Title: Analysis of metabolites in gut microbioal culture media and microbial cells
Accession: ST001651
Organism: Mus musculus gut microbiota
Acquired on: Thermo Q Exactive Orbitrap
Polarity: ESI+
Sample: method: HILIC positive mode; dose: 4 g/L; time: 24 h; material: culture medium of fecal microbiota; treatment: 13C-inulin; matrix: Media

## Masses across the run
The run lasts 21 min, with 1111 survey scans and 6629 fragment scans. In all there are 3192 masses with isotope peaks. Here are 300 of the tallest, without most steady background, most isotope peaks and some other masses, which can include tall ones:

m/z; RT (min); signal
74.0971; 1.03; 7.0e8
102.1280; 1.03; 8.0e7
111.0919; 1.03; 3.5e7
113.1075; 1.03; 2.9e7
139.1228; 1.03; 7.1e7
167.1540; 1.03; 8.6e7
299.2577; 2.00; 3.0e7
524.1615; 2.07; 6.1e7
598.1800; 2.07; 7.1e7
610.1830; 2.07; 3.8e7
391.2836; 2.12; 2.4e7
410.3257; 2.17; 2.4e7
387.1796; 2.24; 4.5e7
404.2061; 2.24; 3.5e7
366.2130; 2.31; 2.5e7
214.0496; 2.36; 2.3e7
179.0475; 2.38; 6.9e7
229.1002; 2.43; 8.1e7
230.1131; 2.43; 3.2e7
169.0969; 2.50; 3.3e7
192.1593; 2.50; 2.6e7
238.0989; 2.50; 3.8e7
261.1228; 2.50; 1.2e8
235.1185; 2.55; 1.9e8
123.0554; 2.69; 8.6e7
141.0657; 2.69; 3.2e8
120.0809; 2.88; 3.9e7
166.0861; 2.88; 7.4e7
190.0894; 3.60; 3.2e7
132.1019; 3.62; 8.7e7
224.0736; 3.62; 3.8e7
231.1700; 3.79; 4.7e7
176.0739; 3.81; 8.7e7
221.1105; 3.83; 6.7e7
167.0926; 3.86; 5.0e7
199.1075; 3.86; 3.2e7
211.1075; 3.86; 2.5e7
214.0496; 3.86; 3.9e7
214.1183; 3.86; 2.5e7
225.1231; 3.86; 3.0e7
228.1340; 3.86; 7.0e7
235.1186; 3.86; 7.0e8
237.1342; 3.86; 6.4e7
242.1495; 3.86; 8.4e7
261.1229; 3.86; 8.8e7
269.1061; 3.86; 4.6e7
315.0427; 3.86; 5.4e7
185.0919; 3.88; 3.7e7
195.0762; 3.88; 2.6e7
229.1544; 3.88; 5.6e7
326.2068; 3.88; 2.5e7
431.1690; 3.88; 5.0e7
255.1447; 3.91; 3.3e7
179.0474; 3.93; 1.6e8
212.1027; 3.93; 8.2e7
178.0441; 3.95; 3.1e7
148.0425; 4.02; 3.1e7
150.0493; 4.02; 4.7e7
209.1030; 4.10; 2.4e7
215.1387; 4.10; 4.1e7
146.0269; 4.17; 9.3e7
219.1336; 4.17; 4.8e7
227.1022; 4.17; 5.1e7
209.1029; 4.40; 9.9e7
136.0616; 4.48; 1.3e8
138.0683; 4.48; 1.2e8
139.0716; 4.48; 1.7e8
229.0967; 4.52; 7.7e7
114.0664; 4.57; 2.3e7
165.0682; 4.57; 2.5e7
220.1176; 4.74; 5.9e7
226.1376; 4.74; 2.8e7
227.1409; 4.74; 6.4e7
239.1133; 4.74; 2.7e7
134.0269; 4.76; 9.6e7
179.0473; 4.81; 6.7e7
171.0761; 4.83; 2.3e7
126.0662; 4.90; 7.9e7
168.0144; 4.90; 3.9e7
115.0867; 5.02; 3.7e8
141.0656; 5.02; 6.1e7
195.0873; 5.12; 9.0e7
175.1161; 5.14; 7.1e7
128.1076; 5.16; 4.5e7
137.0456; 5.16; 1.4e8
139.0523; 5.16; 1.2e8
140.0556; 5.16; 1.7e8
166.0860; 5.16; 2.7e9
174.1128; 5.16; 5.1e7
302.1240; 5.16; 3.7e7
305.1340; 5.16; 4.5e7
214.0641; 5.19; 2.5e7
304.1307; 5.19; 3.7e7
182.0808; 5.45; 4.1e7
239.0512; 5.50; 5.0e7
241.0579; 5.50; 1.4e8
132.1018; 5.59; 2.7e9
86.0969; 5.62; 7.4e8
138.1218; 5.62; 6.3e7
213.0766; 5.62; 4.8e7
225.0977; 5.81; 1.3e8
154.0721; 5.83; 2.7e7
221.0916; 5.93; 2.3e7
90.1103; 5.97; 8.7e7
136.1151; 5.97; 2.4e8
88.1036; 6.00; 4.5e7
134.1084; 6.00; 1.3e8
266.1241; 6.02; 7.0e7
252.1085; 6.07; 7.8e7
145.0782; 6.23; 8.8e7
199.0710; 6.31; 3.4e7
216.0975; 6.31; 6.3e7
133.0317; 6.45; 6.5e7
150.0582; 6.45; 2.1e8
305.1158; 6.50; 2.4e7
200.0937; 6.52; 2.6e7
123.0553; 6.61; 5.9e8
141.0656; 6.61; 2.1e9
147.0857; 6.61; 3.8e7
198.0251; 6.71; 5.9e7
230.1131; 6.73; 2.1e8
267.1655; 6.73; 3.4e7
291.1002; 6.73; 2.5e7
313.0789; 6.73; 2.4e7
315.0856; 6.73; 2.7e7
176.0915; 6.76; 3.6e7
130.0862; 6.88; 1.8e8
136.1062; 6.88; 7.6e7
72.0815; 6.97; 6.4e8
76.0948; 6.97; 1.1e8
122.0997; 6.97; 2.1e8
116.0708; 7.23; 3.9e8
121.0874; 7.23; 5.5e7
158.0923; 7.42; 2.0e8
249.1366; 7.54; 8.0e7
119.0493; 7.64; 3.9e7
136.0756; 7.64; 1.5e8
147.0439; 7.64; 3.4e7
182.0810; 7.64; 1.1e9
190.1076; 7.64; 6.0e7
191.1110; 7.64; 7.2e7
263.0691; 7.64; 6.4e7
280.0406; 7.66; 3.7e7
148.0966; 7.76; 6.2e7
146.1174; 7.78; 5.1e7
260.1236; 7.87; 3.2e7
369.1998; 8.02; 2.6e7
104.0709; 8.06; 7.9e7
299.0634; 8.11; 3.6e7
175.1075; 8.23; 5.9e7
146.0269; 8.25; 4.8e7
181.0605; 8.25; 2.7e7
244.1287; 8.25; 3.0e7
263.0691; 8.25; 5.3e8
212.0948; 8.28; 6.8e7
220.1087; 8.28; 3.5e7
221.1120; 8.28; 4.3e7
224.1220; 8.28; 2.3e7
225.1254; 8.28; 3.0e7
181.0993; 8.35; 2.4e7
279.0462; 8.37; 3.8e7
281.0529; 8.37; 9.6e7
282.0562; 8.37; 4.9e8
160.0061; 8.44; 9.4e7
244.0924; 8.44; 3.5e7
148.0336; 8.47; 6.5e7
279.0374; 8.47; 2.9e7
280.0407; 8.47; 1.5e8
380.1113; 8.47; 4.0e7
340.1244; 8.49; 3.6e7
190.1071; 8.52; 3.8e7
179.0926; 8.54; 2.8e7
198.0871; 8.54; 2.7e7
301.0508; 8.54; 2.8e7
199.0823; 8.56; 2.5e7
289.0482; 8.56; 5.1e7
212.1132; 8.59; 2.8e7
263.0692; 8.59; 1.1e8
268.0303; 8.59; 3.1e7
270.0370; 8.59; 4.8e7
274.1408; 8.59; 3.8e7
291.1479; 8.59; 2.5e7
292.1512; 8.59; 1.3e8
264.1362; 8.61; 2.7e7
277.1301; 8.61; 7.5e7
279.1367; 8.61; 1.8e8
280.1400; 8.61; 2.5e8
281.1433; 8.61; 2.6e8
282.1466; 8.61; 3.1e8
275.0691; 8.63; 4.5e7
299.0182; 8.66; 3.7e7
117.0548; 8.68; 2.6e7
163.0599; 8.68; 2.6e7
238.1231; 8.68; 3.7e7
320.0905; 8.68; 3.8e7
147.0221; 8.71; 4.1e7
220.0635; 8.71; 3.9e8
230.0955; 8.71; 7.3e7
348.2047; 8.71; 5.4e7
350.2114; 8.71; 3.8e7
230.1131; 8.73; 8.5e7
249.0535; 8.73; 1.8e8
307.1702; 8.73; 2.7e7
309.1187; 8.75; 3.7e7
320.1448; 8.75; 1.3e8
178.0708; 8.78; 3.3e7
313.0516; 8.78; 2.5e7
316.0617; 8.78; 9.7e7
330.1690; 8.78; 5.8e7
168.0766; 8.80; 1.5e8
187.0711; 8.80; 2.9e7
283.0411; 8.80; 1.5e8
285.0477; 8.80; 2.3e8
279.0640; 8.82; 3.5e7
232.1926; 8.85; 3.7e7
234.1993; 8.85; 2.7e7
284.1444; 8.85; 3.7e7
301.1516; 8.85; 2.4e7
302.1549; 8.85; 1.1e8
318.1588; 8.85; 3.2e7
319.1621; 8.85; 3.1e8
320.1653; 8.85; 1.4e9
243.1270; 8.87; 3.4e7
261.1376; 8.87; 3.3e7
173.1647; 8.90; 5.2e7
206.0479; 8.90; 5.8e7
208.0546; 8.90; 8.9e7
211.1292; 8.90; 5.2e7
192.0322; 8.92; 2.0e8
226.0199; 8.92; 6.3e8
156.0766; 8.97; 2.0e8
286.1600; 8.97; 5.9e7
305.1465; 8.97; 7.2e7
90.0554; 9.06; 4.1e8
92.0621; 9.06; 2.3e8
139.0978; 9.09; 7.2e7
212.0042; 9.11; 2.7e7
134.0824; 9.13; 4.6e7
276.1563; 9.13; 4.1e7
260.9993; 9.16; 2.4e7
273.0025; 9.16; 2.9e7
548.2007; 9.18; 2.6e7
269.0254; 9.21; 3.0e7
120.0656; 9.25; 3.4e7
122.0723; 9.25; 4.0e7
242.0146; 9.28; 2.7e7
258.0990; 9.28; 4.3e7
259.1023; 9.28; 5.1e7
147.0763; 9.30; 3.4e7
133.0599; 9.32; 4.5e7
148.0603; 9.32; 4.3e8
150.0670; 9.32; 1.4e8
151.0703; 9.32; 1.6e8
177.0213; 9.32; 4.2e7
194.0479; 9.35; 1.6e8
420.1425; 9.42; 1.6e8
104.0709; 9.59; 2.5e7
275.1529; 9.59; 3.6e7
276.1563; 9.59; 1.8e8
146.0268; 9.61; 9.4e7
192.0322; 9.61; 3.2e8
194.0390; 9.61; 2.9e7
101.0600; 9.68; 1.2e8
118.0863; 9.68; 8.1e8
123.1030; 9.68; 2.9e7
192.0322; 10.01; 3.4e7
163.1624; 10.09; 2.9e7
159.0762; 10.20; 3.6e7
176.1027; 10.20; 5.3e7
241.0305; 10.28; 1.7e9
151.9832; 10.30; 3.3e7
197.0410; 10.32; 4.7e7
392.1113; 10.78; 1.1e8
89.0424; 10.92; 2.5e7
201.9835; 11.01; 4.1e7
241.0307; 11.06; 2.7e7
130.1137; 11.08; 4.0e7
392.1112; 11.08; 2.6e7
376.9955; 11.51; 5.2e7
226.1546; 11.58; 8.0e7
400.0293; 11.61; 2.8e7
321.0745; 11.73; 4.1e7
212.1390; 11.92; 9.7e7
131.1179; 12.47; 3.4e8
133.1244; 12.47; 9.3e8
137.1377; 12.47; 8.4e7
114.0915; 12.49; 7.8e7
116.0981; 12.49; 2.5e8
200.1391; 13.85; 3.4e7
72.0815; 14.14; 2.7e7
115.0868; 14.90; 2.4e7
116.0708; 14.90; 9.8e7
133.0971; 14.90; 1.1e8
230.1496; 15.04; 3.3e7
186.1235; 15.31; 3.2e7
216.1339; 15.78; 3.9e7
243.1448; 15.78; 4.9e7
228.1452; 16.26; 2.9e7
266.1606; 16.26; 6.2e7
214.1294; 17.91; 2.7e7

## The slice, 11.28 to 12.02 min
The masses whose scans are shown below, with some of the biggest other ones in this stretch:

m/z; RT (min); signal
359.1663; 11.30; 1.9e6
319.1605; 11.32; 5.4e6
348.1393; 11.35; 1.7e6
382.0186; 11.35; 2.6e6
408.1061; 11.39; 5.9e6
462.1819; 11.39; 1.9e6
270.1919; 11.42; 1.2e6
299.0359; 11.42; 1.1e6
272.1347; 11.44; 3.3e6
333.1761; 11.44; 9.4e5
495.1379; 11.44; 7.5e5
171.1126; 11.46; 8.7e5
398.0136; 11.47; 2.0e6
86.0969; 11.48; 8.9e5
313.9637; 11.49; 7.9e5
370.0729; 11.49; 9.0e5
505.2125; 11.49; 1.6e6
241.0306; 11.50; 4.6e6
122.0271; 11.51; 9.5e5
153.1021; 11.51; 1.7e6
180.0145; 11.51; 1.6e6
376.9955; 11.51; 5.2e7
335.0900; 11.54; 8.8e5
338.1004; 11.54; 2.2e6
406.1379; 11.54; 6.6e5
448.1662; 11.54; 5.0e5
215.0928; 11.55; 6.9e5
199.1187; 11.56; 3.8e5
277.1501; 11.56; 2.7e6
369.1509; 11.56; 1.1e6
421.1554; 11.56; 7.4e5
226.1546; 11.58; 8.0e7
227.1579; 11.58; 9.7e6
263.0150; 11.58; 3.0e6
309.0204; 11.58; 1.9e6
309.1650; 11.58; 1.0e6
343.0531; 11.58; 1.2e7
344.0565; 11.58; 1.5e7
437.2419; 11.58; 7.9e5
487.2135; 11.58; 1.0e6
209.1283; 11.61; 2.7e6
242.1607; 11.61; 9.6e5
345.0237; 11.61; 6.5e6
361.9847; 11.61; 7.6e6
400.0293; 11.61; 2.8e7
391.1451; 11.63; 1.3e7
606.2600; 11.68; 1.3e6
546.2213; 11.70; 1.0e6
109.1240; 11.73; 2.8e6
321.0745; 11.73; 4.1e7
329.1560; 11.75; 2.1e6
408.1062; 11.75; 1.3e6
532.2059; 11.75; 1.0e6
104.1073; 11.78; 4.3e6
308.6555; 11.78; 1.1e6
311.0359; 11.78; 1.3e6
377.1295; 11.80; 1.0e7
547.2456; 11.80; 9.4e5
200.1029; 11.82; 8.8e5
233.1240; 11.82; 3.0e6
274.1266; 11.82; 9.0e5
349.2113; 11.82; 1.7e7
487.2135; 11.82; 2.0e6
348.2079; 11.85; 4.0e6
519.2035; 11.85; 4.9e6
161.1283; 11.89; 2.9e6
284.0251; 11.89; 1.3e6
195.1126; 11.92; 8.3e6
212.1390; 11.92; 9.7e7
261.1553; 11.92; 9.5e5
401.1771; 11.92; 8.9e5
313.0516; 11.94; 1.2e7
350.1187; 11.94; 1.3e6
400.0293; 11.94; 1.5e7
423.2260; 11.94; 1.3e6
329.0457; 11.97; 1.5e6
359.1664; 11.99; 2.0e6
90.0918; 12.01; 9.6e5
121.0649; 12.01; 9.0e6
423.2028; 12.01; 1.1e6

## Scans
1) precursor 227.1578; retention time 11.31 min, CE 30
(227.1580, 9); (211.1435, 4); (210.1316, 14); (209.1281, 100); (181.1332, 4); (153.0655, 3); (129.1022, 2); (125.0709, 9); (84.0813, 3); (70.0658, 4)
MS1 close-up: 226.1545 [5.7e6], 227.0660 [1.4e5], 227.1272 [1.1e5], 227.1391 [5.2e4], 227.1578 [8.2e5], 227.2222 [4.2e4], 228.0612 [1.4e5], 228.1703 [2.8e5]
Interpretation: Ion C11H20N3O2+, likely [M+H]+ of C11H19N3O2; structure open. Likely class: Carboxylic acids and derivatives. What was isolated is the M+1 isotope of that ion.

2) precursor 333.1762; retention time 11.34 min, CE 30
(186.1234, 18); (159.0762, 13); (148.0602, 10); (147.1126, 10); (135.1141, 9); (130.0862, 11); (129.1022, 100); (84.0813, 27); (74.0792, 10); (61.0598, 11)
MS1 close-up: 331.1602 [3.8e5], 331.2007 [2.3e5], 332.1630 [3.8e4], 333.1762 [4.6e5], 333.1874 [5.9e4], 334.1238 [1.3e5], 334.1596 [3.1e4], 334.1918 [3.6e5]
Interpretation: Ion C13H25N4O6+, likely [M+H]+ of C13H24N4O6; structure open.
Peak formulas, by exact mass: 84.0813 C5H10N+ | 129.1022 C6H13N2O+ | 130.0862 C6H12NO2+ | 147.1126 C6H15N2O2+ | 148.0602 C5H10NO4+ | 159.0762 C6H11N2O3+ | 186.1234 C8H16N3O2+

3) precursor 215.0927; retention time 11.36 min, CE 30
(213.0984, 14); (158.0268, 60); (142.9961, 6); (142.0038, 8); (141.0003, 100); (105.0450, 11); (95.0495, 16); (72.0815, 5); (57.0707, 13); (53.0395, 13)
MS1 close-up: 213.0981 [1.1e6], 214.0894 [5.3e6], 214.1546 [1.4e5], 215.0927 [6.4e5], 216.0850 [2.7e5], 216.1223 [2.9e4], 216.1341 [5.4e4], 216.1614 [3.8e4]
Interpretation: Losses from the precursor: C6H10O5 to 53.0395. Low-mass fragments fit 105.0450 C6H5N2+, 95.0495 C6H7O+.

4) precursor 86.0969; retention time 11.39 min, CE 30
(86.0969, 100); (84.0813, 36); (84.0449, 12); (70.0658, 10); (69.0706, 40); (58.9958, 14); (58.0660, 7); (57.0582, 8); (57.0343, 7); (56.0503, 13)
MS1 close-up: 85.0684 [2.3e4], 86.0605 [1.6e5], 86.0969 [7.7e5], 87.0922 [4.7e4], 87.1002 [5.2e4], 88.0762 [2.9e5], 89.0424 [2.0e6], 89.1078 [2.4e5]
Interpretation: Ion C5H12N+, likely [M+H]+ of C5H11N; structure open.

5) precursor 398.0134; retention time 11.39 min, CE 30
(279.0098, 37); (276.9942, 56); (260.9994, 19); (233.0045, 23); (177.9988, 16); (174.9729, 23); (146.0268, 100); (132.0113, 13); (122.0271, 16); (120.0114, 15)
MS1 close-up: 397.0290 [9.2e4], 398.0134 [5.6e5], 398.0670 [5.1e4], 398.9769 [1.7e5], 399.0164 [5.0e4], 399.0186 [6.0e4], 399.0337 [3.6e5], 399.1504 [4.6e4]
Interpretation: Ranked ion formulas (unconfirmed): C10H12N3O12S+, score 0.68. Top candidate: [M+H]+ of C10H11N3O12S. Assuming C10H12N3O12S+: fragment formulas: 279.0098 C7H7N2O10+, 276.9942 C7H5N2O10+, 260.9994 C7H5N2O9+, 233.0045 C6H5N2O8+, 177.9988 C4H4NO7+, 146.0268 C5H8NO2S+, 132.0113 C4H6NO2S+, 122.0271 C3H8NO2S+, 120.0114 C3H6NO2S+.

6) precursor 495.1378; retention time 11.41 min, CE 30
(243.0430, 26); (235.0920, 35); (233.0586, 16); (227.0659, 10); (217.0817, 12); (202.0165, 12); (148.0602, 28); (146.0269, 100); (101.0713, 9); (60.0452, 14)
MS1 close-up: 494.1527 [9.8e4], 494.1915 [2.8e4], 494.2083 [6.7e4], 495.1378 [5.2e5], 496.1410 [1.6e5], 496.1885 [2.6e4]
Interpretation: Low-mass fragments fit 101.0713 C4H9N2O+. Ranked ion formulas (unconfirmed): C26H24FN2O5S+, score 0.14.

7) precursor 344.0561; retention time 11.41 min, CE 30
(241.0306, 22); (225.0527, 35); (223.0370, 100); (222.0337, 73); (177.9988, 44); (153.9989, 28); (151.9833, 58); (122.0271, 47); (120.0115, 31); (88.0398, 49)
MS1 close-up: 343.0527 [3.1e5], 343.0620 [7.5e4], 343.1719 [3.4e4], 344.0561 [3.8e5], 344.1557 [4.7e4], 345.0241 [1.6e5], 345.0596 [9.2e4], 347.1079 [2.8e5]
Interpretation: Low-mass fragments fit 88.0398 C3H6NO2+.

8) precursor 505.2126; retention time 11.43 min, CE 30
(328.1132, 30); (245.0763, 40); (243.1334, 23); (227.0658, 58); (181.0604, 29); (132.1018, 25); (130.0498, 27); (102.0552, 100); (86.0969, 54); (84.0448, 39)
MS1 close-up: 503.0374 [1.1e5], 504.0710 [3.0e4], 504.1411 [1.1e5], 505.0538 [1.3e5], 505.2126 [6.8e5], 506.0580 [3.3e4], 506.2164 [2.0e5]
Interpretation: Ion C20H33N4O11+, likely [M+H]+ of C20H32N4O11; structure open. Likely class: Polypeptides.
Peak formulas, by exact mass: 84.0448 C4H6NO+ | 86.0969 C5H12N+ | 102.0552 C4H8NO2+ | 130.0498 C5H8NO3+ | 132.1018 C6H14NO2+ | 181.0604 C8H9N2O3+ | 227.0658 C9H11N2O5+ | 243.1334 C11H19N2O4+ | 245.0763 C9H13N2O6+ | 328.1132 C13H18N3O7+

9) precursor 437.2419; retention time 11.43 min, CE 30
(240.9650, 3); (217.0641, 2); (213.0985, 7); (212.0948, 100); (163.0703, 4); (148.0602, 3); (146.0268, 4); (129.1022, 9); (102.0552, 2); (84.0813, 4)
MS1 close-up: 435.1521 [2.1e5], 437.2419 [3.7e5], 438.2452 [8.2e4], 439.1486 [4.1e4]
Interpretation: Low-mass fragments fit 129.1022 C6H13N2O+. Ranked ion formulas (unconfirmed): C18H37N4O6S+, score 0.11.

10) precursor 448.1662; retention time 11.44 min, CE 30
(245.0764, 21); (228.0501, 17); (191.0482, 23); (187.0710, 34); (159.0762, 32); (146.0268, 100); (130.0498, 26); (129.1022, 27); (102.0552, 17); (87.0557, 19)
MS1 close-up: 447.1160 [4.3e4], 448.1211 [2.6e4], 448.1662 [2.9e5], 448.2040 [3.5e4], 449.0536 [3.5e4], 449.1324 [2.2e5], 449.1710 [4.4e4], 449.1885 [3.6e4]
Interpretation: Low-mass fragments fit 159.0762 C6H11N2O3+, 130.0498 C5H8NO3+, 129.1022 C6H13N2O+, 102.0552 C4H8NO2+, 87.0557 C3H7N2O+. Ranked ion formulas (unconfirmed): C18H31N3O6PS+, score 0.31.

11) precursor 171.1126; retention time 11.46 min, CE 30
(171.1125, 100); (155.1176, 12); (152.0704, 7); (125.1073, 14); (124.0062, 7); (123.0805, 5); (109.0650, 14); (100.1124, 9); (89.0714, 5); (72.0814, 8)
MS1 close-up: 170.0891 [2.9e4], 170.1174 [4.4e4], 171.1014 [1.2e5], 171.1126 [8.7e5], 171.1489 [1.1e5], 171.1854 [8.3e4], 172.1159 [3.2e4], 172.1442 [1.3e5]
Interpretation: Ion formula C8H15N2O2+; adduct and structure open.
Peak formulas, by exact mass: 72.0814 C4H10N+ loss of C4H5NO2 | 89.0714 C3H9N2O+ loss of C5H6O | 100.1124 C6H14N+ loss of C2HNO2 | 109.0650 C7H9O+ loss of CH6N2O | 125.1073 C7H13N2+ loss of CH2O2 | 171.1125 C8H15N2O2+ precursor

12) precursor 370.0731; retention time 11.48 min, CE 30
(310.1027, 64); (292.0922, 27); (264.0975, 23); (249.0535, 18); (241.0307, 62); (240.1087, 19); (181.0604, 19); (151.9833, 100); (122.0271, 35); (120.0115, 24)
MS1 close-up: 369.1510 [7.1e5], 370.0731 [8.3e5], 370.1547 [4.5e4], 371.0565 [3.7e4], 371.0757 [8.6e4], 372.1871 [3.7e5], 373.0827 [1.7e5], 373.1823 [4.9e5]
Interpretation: [M+H]+ of C11H19N3O7S2; best candidate, uncertain: NC(CCC(=O)NC(CSSCC(N)C(=O)O)C(=O)O)C(=O)O. Likely class: Carboxylic acids and derivatives.
Chance of each structure for C11H19N3O7S2 [M+H]+: NC(CCC(=O)NC(CSSCC(N)C(=O)O)C(=O)O)C(=O)O (0.55) | none of these (0.45)
Peak formulas, by exact mass: 120.0115 C3H6NO2S+ | 122.0271 C3H8NO2S+ | 181.0604 C8H9N2O3+ | 240.1087 C8H18NO7+ | 241.0307 C6H13N2O4S2+ | 249.0535 C8H13N2O5S+

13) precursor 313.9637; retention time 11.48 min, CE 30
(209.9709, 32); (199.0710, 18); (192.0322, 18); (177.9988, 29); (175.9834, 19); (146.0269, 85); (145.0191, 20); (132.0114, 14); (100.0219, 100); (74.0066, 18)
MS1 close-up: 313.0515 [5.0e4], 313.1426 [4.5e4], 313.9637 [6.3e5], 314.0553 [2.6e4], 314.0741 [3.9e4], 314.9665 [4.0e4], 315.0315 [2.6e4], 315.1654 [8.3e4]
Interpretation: Ranked ion formulas (unconfirmed): C7H8NO9S2+, score 0.88. Top candidate: [M+H]+ of C7H7NO9S2. Assuming C7H8NO9S2+: fragments: 209.9709 C4H4NO7S+, 146.0269 C5H8NO2S+, 132.0114 C4H6NO2S+, 100.0219 C4H6NS+, 74.0066 C2H4NS+.

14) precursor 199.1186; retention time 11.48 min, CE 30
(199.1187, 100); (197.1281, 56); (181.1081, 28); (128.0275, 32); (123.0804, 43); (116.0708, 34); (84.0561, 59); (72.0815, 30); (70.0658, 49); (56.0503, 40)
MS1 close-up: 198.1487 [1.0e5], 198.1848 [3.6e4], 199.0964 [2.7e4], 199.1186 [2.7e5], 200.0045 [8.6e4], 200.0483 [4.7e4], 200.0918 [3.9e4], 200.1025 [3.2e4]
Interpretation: Ion C8H15N4O2+, likely [M+H]+ of C8H14N4O2; structure open. Likely class: Carboxylic acids and derivatives.
Chance of each structure for C8H14N4O2 [M+H]+: 2-amino-5-(1H-imidazol-2-ylamino)pentanoic acid, NC(CCCNc1ncc[nH]1)C(=O)O (0.43) | 2-amino-5-(2-aminoimidazol-1-yl)pentanoic acid, Nc1nccn1CCCC(N)C(=O)O (0.07) | none of these (0.50)
Peak formulas, by exact mass: 56.0503 C3H6N+ | 70.0658 C4H8N+ | 72.0815 C4H10N+ | 84.0561 C3H6N3+ | 116.0708 C5H10NO2+ loss of C3H5N3 | 181.1081 C8H13N4O+ loss of H2O | 199.1187 C8H15N4O2+ precursor

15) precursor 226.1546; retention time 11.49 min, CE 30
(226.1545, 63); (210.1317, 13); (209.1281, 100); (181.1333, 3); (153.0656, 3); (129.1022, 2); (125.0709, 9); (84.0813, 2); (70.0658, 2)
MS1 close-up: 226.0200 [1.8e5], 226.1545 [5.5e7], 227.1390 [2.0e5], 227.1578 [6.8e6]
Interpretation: Ion formula C11H20N3O2+; adduct and structure open. Likely class: Carboxylic acids and derivatives.
Peak formulas, by exact mass: 125.0709 C6H9N2O+ | 209.1281 C11H17N2O2+ loss of NH3 | 226.1545 C11H20N3O2+ precursor

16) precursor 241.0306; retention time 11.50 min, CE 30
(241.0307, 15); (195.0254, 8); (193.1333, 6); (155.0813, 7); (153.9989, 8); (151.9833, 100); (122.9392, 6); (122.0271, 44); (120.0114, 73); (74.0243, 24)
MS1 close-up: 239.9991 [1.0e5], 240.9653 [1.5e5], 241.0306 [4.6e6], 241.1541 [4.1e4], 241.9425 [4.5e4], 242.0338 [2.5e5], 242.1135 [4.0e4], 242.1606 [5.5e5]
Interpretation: [M+H]+, C6H12N2O4S2, NC(CSSCC(N)C(=O)O)C(=O)O, Cystine [level 2].
Peak formulas, by exact mass: 74.0243 C2H4NO2+ | 120.0114 C3H6NO2S+ | 122.0271 C3H8NO2S+ | 151.9833 C3H6NO2S2+ loss of C3H7NO2 | 153.9989 C3H8NO2S2+ loss of C3H5NO2 | 195.0254 C5H11N2O2S2+ loss of CH2O2 | 241.0307 C6H13N2O4S2+ precursor

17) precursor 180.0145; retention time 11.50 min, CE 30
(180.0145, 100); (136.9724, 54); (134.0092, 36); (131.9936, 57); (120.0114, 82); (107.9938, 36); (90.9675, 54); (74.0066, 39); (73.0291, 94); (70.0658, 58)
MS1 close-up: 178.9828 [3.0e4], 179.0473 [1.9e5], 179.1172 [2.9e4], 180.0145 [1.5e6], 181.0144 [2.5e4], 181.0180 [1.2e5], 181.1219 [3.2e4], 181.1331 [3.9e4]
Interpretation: Tentative composition C5H10NO2S2+.
Peak formulas, by exact mass: 70.0658 C4H8N+ | 73.0291 C3H5O2+ | 74.0066 C2H4NS+ | 90.9675 C2H3S2+ loss of C3H7NO2 | 107.9938 C2H6NS2+ loss of C3H4O2 | 120.0114 C3H6NO2S+ loss of C2H4S | 131.9936 C4H6NS2+ loss of CH4O2 | 134.0092 C4H8NS2+ loss of CH2O2 | 136.9724 C3H5O2S2+ loss of C2H5N | 180.0145 C5H10NO2S2+ precursor

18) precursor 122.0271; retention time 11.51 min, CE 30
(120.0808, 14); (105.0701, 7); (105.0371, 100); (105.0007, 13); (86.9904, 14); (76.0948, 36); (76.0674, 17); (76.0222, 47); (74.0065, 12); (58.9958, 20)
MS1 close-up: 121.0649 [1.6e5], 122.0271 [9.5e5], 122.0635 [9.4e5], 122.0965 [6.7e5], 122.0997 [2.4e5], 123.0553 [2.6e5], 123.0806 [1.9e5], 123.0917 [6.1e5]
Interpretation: Tentative composition C3H8NO2S+. Possibly formed in the source. The spectrum may be mixed.

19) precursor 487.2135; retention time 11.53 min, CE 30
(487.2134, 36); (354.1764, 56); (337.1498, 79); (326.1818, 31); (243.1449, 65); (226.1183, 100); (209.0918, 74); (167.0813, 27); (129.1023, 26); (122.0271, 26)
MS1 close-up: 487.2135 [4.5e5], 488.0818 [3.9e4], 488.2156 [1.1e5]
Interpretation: Low-mass fragments fit 129.1023 C6H13N2O+. Ranked ion formulas (unconfirmed): C19H31N6O9+, score 0.25.

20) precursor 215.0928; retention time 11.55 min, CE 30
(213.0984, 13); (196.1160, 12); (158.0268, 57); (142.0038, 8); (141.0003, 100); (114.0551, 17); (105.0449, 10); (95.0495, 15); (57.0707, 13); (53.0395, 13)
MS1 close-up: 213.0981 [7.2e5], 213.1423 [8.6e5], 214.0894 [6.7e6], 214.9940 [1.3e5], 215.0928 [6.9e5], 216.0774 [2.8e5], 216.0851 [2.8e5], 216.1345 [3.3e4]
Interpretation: Losses from the precursor: C6H10O5 to 53.0395. Low-mass fragments fit 105.0449 C6H5N2+, 95.0495 C6H7O+.

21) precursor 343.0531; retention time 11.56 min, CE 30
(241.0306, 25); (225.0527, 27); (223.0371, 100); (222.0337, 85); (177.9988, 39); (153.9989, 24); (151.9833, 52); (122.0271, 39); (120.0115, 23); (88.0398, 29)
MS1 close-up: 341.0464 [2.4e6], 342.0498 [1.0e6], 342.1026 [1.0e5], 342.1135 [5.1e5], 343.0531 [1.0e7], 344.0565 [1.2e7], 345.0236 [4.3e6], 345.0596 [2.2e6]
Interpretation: Low-mass fragments fit 88.0398 C3H6NO2+.

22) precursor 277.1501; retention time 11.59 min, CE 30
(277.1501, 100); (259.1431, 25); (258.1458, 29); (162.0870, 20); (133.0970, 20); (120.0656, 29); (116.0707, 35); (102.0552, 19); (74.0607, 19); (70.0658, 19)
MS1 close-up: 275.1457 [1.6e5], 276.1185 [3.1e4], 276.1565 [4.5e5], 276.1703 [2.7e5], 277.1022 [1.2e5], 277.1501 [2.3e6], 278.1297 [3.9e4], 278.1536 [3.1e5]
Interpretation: Ion C10H21N4O5+, likely [M+H]+ of C10H20N4O5; structure open. Likely class: Carboxylic acids and derivatives.
Chance of each structure for C10H20N4O5 [M+H]+: CC(O)C(NC(N)=NCCCC(N)C(=O)O)C(=O)O (in silico) (0.21) | none of these (0.79)
Peak formulas, by exact mass: 70.0658 C4H8N+ | 74.0607 C3H8NO+ | 102.0552 C4H8NO2+ | 116.0707 C5H10NO2+ | 120.0656 C4H10NO3+ | 133.0970 C5H13N2O2+ | 162.0870 C5H12N3O3+ | 277.1501 C10H21N4O5+ precursor

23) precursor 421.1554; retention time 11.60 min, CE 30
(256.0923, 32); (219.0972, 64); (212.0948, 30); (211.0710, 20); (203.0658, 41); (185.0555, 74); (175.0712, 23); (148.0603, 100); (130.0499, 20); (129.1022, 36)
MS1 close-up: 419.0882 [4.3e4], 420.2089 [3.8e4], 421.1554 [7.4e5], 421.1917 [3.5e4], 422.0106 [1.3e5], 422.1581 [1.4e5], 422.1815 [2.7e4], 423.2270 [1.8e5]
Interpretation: Low-mass fragments fit 130.0499 C5H8NO3+, 129.1022 C6H13N2O+. Ranked ion formulas (unconfirmed): C15H25N4O10+, score 0.20.

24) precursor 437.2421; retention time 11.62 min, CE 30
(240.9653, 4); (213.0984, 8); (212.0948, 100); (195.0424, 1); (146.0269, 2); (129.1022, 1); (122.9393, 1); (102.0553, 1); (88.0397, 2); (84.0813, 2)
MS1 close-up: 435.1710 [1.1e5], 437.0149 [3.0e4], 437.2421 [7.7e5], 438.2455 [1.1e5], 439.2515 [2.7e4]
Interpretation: Ranked ion formulas (unconfirmed): C18H37N4O6S+, score 0.17.

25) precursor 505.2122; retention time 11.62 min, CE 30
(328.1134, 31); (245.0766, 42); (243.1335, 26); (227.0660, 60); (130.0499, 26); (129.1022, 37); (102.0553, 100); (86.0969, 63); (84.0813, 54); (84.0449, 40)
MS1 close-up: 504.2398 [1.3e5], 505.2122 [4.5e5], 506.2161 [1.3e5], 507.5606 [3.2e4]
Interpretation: Ion C20H33N4O11+, likely [M+H]+ of C20H32N4O11; structure open. Likely class: Polypeptides.
Peak formulas, by exact mass: 84.0449 C4H6NO+ | 84.0813 C5H10N+ | 86.0969 C5H12N+ | 102.0553 C4H8NO2+ | 129.1022 C6H13N2O+ | 130.0499 C5H8NO3+ | 227.0660 C9H11N2O5+ | 243.1335 C11H19N2O4+ | 245.0766 C9H13N2O6+ | 328.1134 C13H18N3O7+

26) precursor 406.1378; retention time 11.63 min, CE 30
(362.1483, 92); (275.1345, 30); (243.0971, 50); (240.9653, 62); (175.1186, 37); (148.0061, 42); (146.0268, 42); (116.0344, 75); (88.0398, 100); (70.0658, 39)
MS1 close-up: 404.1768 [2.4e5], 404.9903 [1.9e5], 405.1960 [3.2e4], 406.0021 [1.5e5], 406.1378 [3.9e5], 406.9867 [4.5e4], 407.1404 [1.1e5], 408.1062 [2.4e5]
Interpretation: Losses from the precursor: CO2 to 362.1483. Low-mass fragments fit 116.0344 C4H6NO3+, 88.0398 C3H6NO2+, 70.0658 C4H8N+. Commonly read as 70.0658 (proline immonium), though other structures fit.

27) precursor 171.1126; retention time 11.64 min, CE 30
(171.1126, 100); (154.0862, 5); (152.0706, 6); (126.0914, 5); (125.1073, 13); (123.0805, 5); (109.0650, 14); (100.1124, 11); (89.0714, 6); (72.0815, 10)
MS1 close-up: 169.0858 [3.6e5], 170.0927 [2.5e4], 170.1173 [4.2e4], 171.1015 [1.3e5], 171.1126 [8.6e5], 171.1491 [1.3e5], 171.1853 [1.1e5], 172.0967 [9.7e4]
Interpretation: Ion formula C8H15N2O2+; adduct and structure open.
Peak formulas, by exact mass: 72.0815 C4H10N+ loss of C4H5NO2 | 89.0714 C3H9N2O+ loss of C5H6O | 100.1124 C6H14N+ loss of C2HNO2 | 109.0650 C7H9O+ loss of CH6N2O | 125.1073 C7H13N2+ loss of CH2O2 | 126.0914 C7H12NO+ loss of CH3NO | 154.0862 C8H12NO2+ loss of NH3 | 171.1126 C8H15N2O2+ precursor

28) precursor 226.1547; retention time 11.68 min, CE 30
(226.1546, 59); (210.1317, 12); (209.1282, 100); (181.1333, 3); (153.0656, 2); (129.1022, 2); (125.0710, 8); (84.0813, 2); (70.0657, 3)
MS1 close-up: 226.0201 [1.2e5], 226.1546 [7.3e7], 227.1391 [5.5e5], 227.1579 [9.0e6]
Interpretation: Ion formula C11H20N3O2+; adduct and structure open. Likely class: Carboxylic acids and derivatives.
Peak formulas, by exact mass: 125.0710 C6H9N2O+ | 209.1282 C11H17N2O2+ loss of NH3 | 226.1546 C11H20N3O2+ precursor

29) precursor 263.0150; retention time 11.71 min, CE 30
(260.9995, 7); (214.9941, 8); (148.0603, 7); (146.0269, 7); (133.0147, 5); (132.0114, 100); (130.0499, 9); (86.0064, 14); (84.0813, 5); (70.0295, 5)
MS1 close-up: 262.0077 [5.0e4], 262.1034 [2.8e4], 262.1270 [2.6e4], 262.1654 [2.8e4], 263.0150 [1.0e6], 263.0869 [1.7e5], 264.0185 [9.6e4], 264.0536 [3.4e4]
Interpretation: Possibly a dimer of the ion at 132.0114.

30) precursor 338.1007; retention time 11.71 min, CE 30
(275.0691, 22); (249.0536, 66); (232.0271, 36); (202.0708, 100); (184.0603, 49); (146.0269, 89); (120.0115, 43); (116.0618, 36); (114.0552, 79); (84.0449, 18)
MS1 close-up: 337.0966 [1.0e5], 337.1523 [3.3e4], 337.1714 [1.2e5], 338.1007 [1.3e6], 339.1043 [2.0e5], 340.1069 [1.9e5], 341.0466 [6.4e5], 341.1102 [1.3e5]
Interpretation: Ion formula C11H20N3O7S+; adduct and structure open. Another ion of the same compound would help confirm this.
Peak formulas, by exact mass: 84.0449 C4H6NO+ | 114.0552 C5H8NO2+ | 116.0618 C9H8+• | 120.0115 C3H6NO2S+ | 146.0269 C5H8NO2S+ | 184.0603 C8H10NO4+ | 202.0708 C8H12NO5+ | 232.0271 C8H10NO5S+ | 249.0536 C8H13N2O5S+ loss of C3H7NO2 | 275.0691 C10H15N2O5S+ loss of CH5NO2

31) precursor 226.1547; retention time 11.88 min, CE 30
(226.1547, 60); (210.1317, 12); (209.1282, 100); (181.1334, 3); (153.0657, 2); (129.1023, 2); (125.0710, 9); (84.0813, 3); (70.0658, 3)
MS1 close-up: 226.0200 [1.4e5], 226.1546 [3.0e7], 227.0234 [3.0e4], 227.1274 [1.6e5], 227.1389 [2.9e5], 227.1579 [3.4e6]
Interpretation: Ion C11H20N3O2+, likely [M+H]+ of C11H19N3O2; structure open. Likely class: Carboxylic acids and derivatives.
Chance of each structure for C11H19N3O2 [M+H]+: NCCCCC1NC(=O)C2CCCN2C1=O (0.40) | none of these (0.60)
Peak formulas, by exact mass: 125.0710 C6H9N2O+ | 209.1282 C11H17N2O2+ loss of NH3 | 226.1547 C11H20N3O2+ precursor

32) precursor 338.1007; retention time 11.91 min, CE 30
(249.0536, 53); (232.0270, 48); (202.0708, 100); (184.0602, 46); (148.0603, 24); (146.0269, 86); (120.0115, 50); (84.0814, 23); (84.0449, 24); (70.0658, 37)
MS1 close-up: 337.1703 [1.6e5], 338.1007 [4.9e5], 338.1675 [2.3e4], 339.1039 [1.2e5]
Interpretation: Tentative composition C11H20N3O7S+. Another ion of the same compound would help confirm this.
Peak formulas, by exact mass: 70.0658 C4H8N+ | 84.0449 C4H6NO+ | 84.0814 C5H10N+ | 120.0115 C3H6NO2S+ | 146.0269 C5H8NO2S+ | 148.0603 C5H10NO4+ | 184.0602 C8H10NO4+ | 202.0708 C8H12NO5+ | 232.0270 C8H10NO5S+ | 249.0536 C8H13N2O5S+ loss of C3H7NO2

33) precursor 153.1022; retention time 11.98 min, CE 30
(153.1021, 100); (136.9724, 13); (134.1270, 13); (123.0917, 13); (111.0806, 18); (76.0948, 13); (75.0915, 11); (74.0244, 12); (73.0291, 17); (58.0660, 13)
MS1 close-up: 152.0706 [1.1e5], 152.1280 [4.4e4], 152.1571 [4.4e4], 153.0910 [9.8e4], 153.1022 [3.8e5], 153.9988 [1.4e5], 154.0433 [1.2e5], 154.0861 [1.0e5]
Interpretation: Tentative composition C8H13N2O+. A better scan would help confirm this.

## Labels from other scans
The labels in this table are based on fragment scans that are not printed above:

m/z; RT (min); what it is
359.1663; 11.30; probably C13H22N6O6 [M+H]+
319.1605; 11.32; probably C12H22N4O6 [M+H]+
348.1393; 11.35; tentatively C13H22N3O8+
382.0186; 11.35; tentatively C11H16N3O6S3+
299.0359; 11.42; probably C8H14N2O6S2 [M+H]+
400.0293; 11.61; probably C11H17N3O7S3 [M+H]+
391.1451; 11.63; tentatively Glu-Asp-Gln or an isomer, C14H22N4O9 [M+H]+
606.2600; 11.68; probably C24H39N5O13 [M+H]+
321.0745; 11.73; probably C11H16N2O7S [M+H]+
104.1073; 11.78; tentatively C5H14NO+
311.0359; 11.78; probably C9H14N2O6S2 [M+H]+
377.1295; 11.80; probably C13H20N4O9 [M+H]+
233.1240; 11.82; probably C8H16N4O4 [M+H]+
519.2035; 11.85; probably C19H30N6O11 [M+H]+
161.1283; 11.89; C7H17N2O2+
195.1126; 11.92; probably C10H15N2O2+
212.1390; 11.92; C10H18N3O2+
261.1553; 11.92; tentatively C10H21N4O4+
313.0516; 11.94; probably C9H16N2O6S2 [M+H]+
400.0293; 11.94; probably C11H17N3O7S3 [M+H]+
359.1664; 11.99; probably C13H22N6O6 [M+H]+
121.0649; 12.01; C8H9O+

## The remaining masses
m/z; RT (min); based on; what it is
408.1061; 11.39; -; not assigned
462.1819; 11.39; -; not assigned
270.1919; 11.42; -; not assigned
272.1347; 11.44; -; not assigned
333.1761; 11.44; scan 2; probably C13H24N4O6 [M+H]+
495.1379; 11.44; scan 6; not assigned
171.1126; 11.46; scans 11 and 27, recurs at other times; C8H15N2O2+ (perhaps background, or a peak's tail)
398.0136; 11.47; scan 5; not assigned
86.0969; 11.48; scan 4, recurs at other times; probably C5H11N [M+H]+ (perhaps background, or a peak's tail)
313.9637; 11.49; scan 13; not assigned
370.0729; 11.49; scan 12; tentatively NC(CCC(=O)NC(CSSCC(N)C(=O)O)C(=O)O)C(=O)O, C11H19N3O7S2 [M+H]+
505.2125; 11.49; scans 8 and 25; probably C20H32N4O11 [M+H]+
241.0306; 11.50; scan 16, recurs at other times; putatively Cystine, C6H12N2O4S2 [M+H]+ (perhaps background, or a peak's tail)
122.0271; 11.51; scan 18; tentatively C3H8NO2S+ (the spectrum may be mixed)
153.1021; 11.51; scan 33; tentatively C8H13N2O+
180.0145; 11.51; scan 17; tentatively C5H10NO2S2+
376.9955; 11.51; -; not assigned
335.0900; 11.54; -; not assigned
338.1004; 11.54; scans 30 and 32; probably C11H20N3O7S+
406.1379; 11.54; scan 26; not assigned
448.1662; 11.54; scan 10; not assigned
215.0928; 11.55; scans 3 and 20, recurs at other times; not assigned (perhaps background, or a peak's tail)
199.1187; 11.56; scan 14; probably C8H14N4O2 [M+H]+
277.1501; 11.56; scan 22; probably C10H20N4O5 [M+H]+
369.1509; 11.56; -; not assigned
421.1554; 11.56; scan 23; not assigned
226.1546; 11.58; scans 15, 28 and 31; probably C11H19N3O2 [M+H]+
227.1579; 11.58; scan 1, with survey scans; probably an isotope peak of 226.1546
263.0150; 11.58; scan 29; not assigned
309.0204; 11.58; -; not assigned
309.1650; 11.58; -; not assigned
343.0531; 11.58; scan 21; not assigned
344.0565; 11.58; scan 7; not assigned
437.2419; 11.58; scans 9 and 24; not assigned
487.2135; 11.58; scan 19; not assigned
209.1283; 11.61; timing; probably [M+H-NH3]+ of the molecule that gives 226.1546 (C11H19N3O2)
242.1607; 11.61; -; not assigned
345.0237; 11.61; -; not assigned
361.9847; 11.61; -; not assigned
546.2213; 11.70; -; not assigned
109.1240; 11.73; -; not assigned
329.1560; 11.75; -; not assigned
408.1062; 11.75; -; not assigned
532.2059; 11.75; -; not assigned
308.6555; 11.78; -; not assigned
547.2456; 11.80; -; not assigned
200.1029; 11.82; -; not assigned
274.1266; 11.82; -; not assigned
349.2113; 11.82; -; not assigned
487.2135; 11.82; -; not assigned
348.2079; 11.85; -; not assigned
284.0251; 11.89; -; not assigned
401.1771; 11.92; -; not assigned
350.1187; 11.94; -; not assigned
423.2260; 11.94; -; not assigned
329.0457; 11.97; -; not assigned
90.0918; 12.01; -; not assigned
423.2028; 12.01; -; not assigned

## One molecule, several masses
- At 11.58 min, 2 masses probably come from one molecule, C11H19N3O2: 226.1546 [M+H]+ and 209.1283 [M+H-NH3]+.